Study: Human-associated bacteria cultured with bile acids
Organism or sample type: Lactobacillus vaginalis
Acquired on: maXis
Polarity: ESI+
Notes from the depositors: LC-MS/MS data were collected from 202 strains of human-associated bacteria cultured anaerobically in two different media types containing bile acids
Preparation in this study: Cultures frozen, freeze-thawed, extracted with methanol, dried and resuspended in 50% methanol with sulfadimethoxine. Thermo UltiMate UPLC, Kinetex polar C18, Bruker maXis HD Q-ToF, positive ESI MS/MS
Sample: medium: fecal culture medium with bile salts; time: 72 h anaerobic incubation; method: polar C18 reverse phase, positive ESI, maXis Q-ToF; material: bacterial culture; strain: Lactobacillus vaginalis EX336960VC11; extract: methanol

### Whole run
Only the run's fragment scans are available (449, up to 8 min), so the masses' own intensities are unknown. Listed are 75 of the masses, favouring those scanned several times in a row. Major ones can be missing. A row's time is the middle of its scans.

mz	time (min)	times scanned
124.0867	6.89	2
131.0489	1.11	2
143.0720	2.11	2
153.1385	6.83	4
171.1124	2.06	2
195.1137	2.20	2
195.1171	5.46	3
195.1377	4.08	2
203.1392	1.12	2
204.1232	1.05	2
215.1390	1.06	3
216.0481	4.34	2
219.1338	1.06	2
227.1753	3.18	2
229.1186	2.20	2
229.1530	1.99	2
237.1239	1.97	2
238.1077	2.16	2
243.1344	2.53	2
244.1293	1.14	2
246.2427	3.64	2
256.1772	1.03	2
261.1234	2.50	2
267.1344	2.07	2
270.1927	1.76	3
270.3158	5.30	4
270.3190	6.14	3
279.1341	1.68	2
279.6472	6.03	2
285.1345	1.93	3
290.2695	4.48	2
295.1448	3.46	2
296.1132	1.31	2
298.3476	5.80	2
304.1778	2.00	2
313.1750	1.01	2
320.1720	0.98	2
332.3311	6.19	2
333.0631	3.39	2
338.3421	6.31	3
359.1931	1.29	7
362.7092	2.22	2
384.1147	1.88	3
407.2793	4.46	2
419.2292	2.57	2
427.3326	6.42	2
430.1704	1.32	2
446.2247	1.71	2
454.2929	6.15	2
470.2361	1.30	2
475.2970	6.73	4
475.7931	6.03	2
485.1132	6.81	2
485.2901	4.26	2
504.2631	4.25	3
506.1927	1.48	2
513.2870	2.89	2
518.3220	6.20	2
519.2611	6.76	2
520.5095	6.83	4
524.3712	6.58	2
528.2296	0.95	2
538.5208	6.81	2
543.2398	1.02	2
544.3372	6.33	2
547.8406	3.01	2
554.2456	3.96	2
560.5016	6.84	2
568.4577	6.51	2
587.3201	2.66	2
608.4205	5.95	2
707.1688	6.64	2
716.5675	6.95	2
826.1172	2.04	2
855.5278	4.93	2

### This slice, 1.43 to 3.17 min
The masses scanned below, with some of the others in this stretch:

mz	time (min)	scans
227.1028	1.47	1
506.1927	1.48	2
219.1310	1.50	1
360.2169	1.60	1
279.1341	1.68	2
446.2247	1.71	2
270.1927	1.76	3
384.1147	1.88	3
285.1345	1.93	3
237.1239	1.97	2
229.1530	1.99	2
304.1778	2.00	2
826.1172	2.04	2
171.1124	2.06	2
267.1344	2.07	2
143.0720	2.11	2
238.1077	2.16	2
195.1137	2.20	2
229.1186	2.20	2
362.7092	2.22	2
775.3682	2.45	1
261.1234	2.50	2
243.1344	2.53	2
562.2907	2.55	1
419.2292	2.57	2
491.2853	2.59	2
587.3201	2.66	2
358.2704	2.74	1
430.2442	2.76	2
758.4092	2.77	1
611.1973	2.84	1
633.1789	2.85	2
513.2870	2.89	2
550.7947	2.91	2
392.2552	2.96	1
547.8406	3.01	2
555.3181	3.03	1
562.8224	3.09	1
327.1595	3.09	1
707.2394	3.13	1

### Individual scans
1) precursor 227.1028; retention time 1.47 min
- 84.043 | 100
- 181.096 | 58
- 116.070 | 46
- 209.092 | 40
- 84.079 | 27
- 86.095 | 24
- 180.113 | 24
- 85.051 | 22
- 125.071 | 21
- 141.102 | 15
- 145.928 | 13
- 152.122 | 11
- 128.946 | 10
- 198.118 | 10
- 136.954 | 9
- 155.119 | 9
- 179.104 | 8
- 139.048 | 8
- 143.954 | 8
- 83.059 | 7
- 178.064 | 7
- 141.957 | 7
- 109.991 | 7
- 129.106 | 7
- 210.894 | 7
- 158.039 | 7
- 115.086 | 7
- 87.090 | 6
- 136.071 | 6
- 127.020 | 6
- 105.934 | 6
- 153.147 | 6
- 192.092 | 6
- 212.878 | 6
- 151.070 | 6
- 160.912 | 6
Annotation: Ion C10H15N2O4+, likely [M+H]+ of C10H14N2O4; structure open. Likely class: Carboxylic acids and derivatives.
Annotated peaks:
- m/z 83.059 C4H7N2+
- m/z 84.043 C4H6NO+
- m/z 86.095 C5H12N+
- m/z 115.086 C5H11N2O+
- m/z 116.070 C5H10NO2+
- m/z 125.071 C6H9N2O+
- m/z 141.102 C7H13N2O+ (loss of C3H2O3)
- m/z 151.070 C4H11N2O4+ (loss of C6H4)
- m/z 181.096 C9H13N2O2+ (loss of CH2O2)
- m/z 209.092 C10H13N2O3+ (loss of H2O)

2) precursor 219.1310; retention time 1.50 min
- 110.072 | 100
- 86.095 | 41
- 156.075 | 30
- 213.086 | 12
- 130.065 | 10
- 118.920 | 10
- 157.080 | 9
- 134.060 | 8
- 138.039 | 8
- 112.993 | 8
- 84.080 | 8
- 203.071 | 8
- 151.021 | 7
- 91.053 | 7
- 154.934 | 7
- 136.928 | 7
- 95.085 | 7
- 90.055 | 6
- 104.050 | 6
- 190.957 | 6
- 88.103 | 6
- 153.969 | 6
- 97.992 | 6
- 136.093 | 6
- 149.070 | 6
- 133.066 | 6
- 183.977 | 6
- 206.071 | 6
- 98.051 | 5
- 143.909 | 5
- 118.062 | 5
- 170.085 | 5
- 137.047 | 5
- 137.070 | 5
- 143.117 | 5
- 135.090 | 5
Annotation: Small ions: 86.095 C5H12N+, 84.080 C5H10N+. Commonly read as 86.095 (leucine or isoleucine immonium), though other structures fit.

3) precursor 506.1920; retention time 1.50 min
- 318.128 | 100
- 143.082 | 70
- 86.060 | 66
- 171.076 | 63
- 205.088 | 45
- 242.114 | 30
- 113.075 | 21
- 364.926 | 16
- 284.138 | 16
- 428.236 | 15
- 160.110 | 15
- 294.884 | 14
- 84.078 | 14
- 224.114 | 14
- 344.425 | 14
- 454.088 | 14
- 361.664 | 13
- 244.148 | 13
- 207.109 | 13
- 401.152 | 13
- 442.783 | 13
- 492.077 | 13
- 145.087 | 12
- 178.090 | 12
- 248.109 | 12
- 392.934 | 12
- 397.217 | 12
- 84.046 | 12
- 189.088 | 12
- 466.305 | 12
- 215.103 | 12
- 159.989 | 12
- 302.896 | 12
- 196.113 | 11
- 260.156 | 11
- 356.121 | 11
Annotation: Ion formula probably C27H28N3O7+.
Annotated peaks:
- m/z 86.060 C4H8NO+
- m/z 171.076 C7H11N2O3+
- m/z 189.088 C10H11N3O+•
- m/z 205.088 C15H11N+•
- m/z 215.103 C12H13N3O+•
- m/z 224.114 C11H16N2O3+•
- m/z 260.156 C20H20+•
- m/z 284.138 C16H18N3O2+
- m/z 356.121 C18H18N3O5+

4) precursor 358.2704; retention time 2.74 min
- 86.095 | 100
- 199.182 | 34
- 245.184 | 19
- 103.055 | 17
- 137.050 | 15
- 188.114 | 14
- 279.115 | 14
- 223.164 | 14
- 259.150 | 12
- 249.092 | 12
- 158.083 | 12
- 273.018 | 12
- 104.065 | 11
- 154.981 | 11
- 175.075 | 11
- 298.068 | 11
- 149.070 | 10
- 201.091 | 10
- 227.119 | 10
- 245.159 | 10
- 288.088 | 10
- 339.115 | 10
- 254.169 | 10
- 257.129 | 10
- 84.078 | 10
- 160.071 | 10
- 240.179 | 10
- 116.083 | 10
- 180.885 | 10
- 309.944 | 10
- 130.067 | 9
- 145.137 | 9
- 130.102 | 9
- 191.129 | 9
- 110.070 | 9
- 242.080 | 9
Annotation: Ion formula C18H36N3O4+; adduct and structure open. A better scan would help confirm this.
Annotated peaks:
- m/z 86.095 C5H12N+
- m/z 103.055 C8H7+
- m/z 149.070 C8H9N2O+
- m/z 158.083 C10H10N2+•
- m/z 160.071 C5H10N3O3+
- m/z 175.075 C11H11O2+
- m/z 223.164 C9H23N2O4+
- m/z 245.184 C12H25N2O3+
Candidates for C18H35N3O4 [M+H]+, with the chance of each:
- Leu-leu-leu, CC(C)CC(N)C(=O)NC(CC(C)C)C(=O)NC(CC(C)C)C(=O)O 0.29
- Ile-Ile-Ile, CCC(C)C(N)C(=O)NC(C(=O)NC(C(=O)O)C(C)CC)C(C)CC 0.09
- Leu-Ile-Ile, CCC(C)C(NC(=O)C(NC(=O)C(N)CC(C)C)C(C)CC)C(=O)O 0.05
- Leu-Leu-Ile, CCC(C)C(NC(=O)C(CC(C)C)NC(=O)C(N)CC(C)C)C(=O)O 0.04
- Ile-Ile-Leu, CCC(C)C(N)C(=O)NC(C(=O)NC(CC(C)C)C(=O)O)C(C)CC 0.03
- other 0.50

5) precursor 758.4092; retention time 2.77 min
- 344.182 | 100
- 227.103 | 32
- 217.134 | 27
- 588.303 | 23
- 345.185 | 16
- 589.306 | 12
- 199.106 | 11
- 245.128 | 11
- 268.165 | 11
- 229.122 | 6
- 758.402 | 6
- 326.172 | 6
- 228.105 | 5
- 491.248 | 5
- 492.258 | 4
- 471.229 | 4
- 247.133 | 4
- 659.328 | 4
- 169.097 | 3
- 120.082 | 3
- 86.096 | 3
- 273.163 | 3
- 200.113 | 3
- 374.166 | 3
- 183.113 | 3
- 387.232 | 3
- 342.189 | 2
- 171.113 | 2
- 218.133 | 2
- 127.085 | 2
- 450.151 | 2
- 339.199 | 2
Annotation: Ion C37H56N7O10+, likely [M+H]+ of C37H55N7O10; structure open. Likely class: Carboxylic acids and derivatives.
Annotated peaks:
- m/z 199.106 C7H13N5O2+•
- m/z 229.122 C15H17O2+
- m/z 245.128 C14H17N2O2+
- m/z 268.165 C13H22N3O3+
- m/z 491.248 C24H35N4O7+
- m/z 589.306 C31H45N2O9+
- m/z 758.402 precursor
Candidates for C37H55N7O10 [M+H]+, with the chance of each:
- CC(NC(=O)C(N)C(C)C)C(=O)N1CCCC1C(=O)NC(Cc1ccccc1)C(=O)N1CCCC1C(=O)NC(CCC(=O)O)C(=O)NC(C(=O)O)C(C)C (in silico) 0.22
- other 0.78

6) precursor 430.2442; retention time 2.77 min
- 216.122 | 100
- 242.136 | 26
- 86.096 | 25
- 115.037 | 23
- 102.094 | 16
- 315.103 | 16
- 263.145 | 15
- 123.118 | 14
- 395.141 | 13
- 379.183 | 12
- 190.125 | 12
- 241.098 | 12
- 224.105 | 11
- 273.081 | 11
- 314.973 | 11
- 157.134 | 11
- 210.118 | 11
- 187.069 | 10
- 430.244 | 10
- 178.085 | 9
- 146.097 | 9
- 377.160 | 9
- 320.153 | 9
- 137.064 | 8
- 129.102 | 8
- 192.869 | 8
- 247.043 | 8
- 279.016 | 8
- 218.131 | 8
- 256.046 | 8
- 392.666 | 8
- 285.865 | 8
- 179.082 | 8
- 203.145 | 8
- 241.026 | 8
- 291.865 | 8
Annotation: Ion formula probably C21H36NO8+. A better scan would help confirm this.

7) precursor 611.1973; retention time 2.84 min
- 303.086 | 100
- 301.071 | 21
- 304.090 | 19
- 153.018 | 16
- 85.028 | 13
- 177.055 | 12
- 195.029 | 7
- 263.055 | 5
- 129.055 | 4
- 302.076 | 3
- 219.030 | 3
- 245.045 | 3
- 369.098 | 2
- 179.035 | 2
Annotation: Tentatively Hesperidin, COc1ccc(C2CC(=O)c3c(O)cc(OC4OC(COC5OC(C)C(O)C(O)C5O)C(O)C(O)C4O)cc3O2)cc1O or a related isomer (C28H34O15, [M+H]+). Likely class: Flavonoids.
Annotated peaks:
- m/z 85.028 C4H5O2+
- m/z 153.018 C7H5O4+
- m/z 177.055 C10H9O3+
- m/z 195.029 C9H7O5+
- m/z 263.055 C13H11O6+
- m/z 303.086 C16H15O6+

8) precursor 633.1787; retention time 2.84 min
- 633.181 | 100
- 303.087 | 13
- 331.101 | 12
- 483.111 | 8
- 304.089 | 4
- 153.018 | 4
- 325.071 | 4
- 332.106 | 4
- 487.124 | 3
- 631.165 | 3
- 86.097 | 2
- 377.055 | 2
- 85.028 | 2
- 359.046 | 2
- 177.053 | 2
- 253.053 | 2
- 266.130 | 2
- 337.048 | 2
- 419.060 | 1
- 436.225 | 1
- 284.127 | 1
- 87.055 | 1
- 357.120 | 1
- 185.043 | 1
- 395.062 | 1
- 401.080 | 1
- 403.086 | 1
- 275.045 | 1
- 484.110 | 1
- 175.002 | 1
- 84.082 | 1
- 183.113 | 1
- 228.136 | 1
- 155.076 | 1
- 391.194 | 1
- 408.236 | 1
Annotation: Elutes with scan 7, and the two masses fit one molecule, C28H34O15, as [M+H]+ there and [M+Na]+ here. Without that clue: Small ions: 87.055 C3H7N2O+, 86.097 C5H12N+, 85.028 C4H5O2+. Commonly read as 86.097 (leucine or isoleucine immonium), though other structures fit.

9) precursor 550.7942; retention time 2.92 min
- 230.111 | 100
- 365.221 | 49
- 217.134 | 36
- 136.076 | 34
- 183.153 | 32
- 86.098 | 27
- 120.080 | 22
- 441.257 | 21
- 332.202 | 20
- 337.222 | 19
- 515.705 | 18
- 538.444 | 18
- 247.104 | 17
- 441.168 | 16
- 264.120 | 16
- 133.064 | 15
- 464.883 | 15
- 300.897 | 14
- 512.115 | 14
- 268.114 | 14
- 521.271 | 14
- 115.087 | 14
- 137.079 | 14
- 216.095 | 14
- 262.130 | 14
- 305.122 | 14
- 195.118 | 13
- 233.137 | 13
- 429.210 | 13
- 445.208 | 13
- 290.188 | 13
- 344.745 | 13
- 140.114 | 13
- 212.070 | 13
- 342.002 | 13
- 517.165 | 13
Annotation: Small ions: 120.080 C8H10N+, 115.087 C5H11N2O+. Commonly read as 120.080 (phenylalanine immonium), though other structures fit.

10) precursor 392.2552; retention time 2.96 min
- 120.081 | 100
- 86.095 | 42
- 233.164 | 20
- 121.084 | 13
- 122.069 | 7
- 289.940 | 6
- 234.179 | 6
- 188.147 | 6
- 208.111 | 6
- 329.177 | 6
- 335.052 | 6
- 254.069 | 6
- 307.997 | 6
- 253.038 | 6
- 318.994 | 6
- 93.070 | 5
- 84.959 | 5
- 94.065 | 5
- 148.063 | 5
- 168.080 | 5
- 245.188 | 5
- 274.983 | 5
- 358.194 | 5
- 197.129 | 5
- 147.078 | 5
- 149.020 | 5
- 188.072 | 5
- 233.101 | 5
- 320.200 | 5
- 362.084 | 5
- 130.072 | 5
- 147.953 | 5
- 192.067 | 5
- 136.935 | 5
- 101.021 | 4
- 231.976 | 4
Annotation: Ion C21H34N3O4+, likely [M+H]+ of C21H33N3O4; structure open.
Annotated peaks:
- m/z 93.070 C7H9+
- m/z 94.065 C6H8N+
- m/z 120.081 C8H10N+
- m/z 168.080 C12H10N+
- m/z 208.111 C15H14N+
- m/z 233.164 C14H21N2O+
- m/z 245.188 C17H25O+
Candidates for C21H33N3O4 [M+H]+, with the chance of each:
- Leu-Phe-Leu, CC(C)CC(N)C(=O)NC(Cc1ccccc1)C(=O)NC(CC(C)C)C(=O)O 0.16
- Leu-Leu-Phe, CC(C)CC(N)C(=O)NC(CC(C)C)C(=O)NC(Cc1ccccc1)C(=O)O 0.07
- Ile-Phe-Ile, CCC(C)C(N)C(=O)NC(Cc1ccccc1)C(=O)NC(C(=O)O)C(C)CC 0.07
- Leu-Phe-Ile, CCC(C)C(NC(=O)C(Cc1ccccc1)NC(=O)C(N)CC(C)C)C(=O)O 0.06
- Phe-Ile-Leu, CCC(C)C(NC(=O)C(N)Cc1ccccc1)C(=O)NC(CC(C)C)C(=O)O 0.06
- other 0.58

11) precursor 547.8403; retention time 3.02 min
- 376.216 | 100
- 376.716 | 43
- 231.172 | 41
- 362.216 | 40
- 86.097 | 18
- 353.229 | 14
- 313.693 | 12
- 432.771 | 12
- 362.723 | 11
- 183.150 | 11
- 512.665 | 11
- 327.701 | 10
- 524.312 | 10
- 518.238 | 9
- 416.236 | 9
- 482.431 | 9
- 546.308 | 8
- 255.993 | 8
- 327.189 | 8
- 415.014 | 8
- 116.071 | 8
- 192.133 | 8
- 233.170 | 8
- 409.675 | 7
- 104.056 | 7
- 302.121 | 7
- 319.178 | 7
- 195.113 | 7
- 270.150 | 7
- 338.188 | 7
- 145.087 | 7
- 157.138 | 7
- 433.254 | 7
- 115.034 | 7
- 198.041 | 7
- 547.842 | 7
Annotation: Small ions: 116.071 C5H10NO2+, 86.097 C5H12N+. Commonly read as 86.097 (leucine or isoleucine immonium), though other structures fit.

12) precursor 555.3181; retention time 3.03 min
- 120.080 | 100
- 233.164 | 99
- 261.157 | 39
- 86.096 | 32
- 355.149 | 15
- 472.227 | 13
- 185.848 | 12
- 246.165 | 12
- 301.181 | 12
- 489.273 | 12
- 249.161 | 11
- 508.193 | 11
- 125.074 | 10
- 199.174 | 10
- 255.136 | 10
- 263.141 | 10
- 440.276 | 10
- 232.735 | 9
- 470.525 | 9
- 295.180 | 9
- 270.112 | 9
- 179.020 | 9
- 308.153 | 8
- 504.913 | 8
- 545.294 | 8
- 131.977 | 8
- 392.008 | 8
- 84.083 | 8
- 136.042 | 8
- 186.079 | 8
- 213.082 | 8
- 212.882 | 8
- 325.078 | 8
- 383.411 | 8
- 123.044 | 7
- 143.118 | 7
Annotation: Ion formula probably C30H43N4O6+.
Annotated peaks:
- m/z 86.096 C5H12N+
- m/z 120.080 C8H10N+
- m/z 123.044 C7H7O2+
- m/z 143.118 C7H15N2O+
- m/z 213.082 C4H13N4O6+
- m/z 233.164 C14H21N2O+
- m/z 255.136 C17H19O2+
- m/z 261.157 C15H21N2O2+
- m/z 263.141 C19H19O+
- m/z 270.112 C16H16NO3+
- m/z 295.180 C19H23N2O+
- m/z 301.181 C22H23N+•
- m/z 355.149 C19H21N3O4+•
- m/z 472.227 C24H32N4O6+•

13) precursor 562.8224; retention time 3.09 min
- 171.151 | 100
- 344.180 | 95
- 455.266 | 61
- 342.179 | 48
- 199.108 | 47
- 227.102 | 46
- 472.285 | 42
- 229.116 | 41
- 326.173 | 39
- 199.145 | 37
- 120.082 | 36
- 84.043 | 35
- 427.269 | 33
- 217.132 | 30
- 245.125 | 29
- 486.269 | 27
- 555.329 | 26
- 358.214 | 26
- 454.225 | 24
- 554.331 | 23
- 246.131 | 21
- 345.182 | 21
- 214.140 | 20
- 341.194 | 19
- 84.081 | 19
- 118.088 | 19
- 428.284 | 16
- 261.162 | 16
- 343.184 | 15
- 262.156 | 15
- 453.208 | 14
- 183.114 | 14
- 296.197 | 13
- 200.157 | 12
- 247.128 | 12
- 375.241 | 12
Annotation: Small ions: 84.081 C5H10N+, 84.043 C4H6NO+. Commonly read as 84.081 (lysine or pipecolate immonium), 84.043 (glutamate or glutamine fragment), though other structures fit.

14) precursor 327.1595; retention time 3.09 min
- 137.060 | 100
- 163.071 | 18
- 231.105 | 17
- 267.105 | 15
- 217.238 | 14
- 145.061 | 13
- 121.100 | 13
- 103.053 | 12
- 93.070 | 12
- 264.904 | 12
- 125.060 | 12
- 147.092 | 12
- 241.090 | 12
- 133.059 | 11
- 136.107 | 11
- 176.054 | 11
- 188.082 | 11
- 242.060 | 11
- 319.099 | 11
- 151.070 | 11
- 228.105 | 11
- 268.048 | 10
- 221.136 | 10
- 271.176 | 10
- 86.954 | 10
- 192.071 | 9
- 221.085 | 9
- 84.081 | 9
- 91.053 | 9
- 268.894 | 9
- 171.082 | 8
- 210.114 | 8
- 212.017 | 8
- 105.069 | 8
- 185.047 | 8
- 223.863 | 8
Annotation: Ion C20H23O4+, likely [M+H]+ of C20H22O4; structure open. Some main peaks are unassigned, so the spectrum may be mixed.

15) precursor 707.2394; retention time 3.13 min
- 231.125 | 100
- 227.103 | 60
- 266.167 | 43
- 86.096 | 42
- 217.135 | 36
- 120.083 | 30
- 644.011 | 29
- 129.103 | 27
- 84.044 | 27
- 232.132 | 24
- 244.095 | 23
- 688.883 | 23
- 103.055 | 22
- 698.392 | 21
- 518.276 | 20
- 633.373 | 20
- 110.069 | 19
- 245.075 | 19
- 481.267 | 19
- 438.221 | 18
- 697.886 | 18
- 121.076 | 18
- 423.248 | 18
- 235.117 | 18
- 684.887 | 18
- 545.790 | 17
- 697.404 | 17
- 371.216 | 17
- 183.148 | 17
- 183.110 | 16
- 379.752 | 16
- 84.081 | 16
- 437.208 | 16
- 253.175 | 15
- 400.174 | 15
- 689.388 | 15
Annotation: Small ions: 121.076 C7H9N2+, 103.055 C8H7+, 86.096 C5H12N+, 84.081 C5H10N+, 84.044 C4H6NO+. Commonly read as 86.096 (leucine or isoleucine immonium), 84.081 (lysine or pipecolate immonium), 84.044 (glutamate or glutamine fragment), though other structures fit.

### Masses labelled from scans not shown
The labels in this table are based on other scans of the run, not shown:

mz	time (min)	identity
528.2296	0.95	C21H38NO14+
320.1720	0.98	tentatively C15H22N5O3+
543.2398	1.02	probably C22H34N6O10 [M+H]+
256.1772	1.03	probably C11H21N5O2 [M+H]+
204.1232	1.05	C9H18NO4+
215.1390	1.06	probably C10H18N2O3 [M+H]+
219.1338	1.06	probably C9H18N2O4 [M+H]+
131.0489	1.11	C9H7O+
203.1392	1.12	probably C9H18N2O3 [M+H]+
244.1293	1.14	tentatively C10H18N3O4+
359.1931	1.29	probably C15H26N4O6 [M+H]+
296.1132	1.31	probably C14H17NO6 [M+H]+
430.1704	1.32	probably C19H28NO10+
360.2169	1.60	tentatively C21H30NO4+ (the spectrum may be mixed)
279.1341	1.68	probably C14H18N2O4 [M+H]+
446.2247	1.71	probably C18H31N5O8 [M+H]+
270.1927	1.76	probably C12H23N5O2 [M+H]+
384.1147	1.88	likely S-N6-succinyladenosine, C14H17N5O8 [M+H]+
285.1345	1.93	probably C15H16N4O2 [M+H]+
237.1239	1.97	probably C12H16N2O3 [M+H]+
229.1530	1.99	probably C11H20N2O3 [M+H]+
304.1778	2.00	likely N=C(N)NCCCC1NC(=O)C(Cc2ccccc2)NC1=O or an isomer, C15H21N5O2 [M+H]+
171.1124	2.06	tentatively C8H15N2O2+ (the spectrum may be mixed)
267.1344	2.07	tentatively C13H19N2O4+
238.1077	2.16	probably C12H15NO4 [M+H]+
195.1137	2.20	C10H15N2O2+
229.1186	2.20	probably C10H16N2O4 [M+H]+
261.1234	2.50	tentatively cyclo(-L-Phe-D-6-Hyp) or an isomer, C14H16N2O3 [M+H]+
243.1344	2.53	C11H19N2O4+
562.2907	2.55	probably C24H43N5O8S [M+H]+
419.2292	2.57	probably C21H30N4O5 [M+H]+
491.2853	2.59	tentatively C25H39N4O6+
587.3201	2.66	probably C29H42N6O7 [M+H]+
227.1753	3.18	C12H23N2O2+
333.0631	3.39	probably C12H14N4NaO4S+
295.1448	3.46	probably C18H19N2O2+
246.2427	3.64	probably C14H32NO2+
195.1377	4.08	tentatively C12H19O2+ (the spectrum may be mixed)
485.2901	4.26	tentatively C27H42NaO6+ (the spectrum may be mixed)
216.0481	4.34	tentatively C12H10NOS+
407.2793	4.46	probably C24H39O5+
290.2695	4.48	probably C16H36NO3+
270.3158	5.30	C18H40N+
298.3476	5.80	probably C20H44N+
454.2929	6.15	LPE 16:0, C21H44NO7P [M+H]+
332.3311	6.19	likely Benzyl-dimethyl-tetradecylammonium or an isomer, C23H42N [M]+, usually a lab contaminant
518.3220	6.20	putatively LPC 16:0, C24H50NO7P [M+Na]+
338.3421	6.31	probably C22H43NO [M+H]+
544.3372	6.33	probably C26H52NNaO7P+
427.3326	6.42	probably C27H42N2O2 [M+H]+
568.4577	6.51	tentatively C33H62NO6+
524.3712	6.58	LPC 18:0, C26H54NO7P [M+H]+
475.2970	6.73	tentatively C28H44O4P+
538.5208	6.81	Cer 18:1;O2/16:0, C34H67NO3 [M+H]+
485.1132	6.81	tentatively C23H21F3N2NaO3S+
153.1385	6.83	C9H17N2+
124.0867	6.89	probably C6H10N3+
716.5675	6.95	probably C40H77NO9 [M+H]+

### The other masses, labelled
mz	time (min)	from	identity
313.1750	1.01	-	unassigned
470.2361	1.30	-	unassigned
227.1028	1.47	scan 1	probably C10H14N2O4 [M+H]+
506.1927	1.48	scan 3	tentatively C27H28N3O7+
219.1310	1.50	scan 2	unassigned
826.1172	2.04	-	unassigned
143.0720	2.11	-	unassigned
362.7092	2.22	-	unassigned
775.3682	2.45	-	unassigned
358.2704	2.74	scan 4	probably C18H36N3O4+
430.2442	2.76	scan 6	tentatively C21H36NO8+
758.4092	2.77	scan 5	probably C37H55N7O10 [M+H]+
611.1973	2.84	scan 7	tentatively Hesperidin or an isomer, C28H34O15 [M+H]+
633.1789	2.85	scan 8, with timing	probably [M+Na]+ of the molecule that gives 611.1973 (tentatively Hesperidin or an isomer)
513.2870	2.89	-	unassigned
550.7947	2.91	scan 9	unassigned
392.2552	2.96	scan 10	probably C21H33N3O4 [M+H]+
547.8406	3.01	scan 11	unassigned
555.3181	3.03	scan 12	tentatively C30H43N4O6+
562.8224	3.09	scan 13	unassigned
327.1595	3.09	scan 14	probably C20H22O4 [M+H]+ (the spectrum may be mixed)
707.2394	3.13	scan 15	unassigned
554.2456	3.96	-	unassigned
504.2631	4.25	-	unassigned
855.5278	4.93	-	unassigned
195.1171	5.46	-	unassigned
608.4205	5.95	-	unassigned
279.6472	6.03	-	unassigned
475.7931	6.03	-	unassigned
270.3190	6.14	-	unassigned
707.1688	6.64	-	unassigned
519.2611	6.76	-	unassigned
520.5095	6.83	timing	probably [M+H-H2O]+ of the molecule that gives 538.5208 (Cer 18:1;O2/16:0)
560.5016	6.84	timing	probably [M+Na]+ of the molecule that gives 538.5208 (Cer 18:1;O2/16:0)

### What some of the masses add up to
- At 2.84 min, 2 masses probably come from one molecule, tentatively Hesperidin or an isomer (C28H34O15): 611.1973 [M+H]+ and 633.1789 [M+Na]+.
- At 6.81 min, 3 masses probably come from one molecule, Cer 18:1;O2/16:0 (C34H67NO3): 538.5208 [M+H]+, 560.5016 [M+Na]+ and 520.5095 [M+H-H2O]+.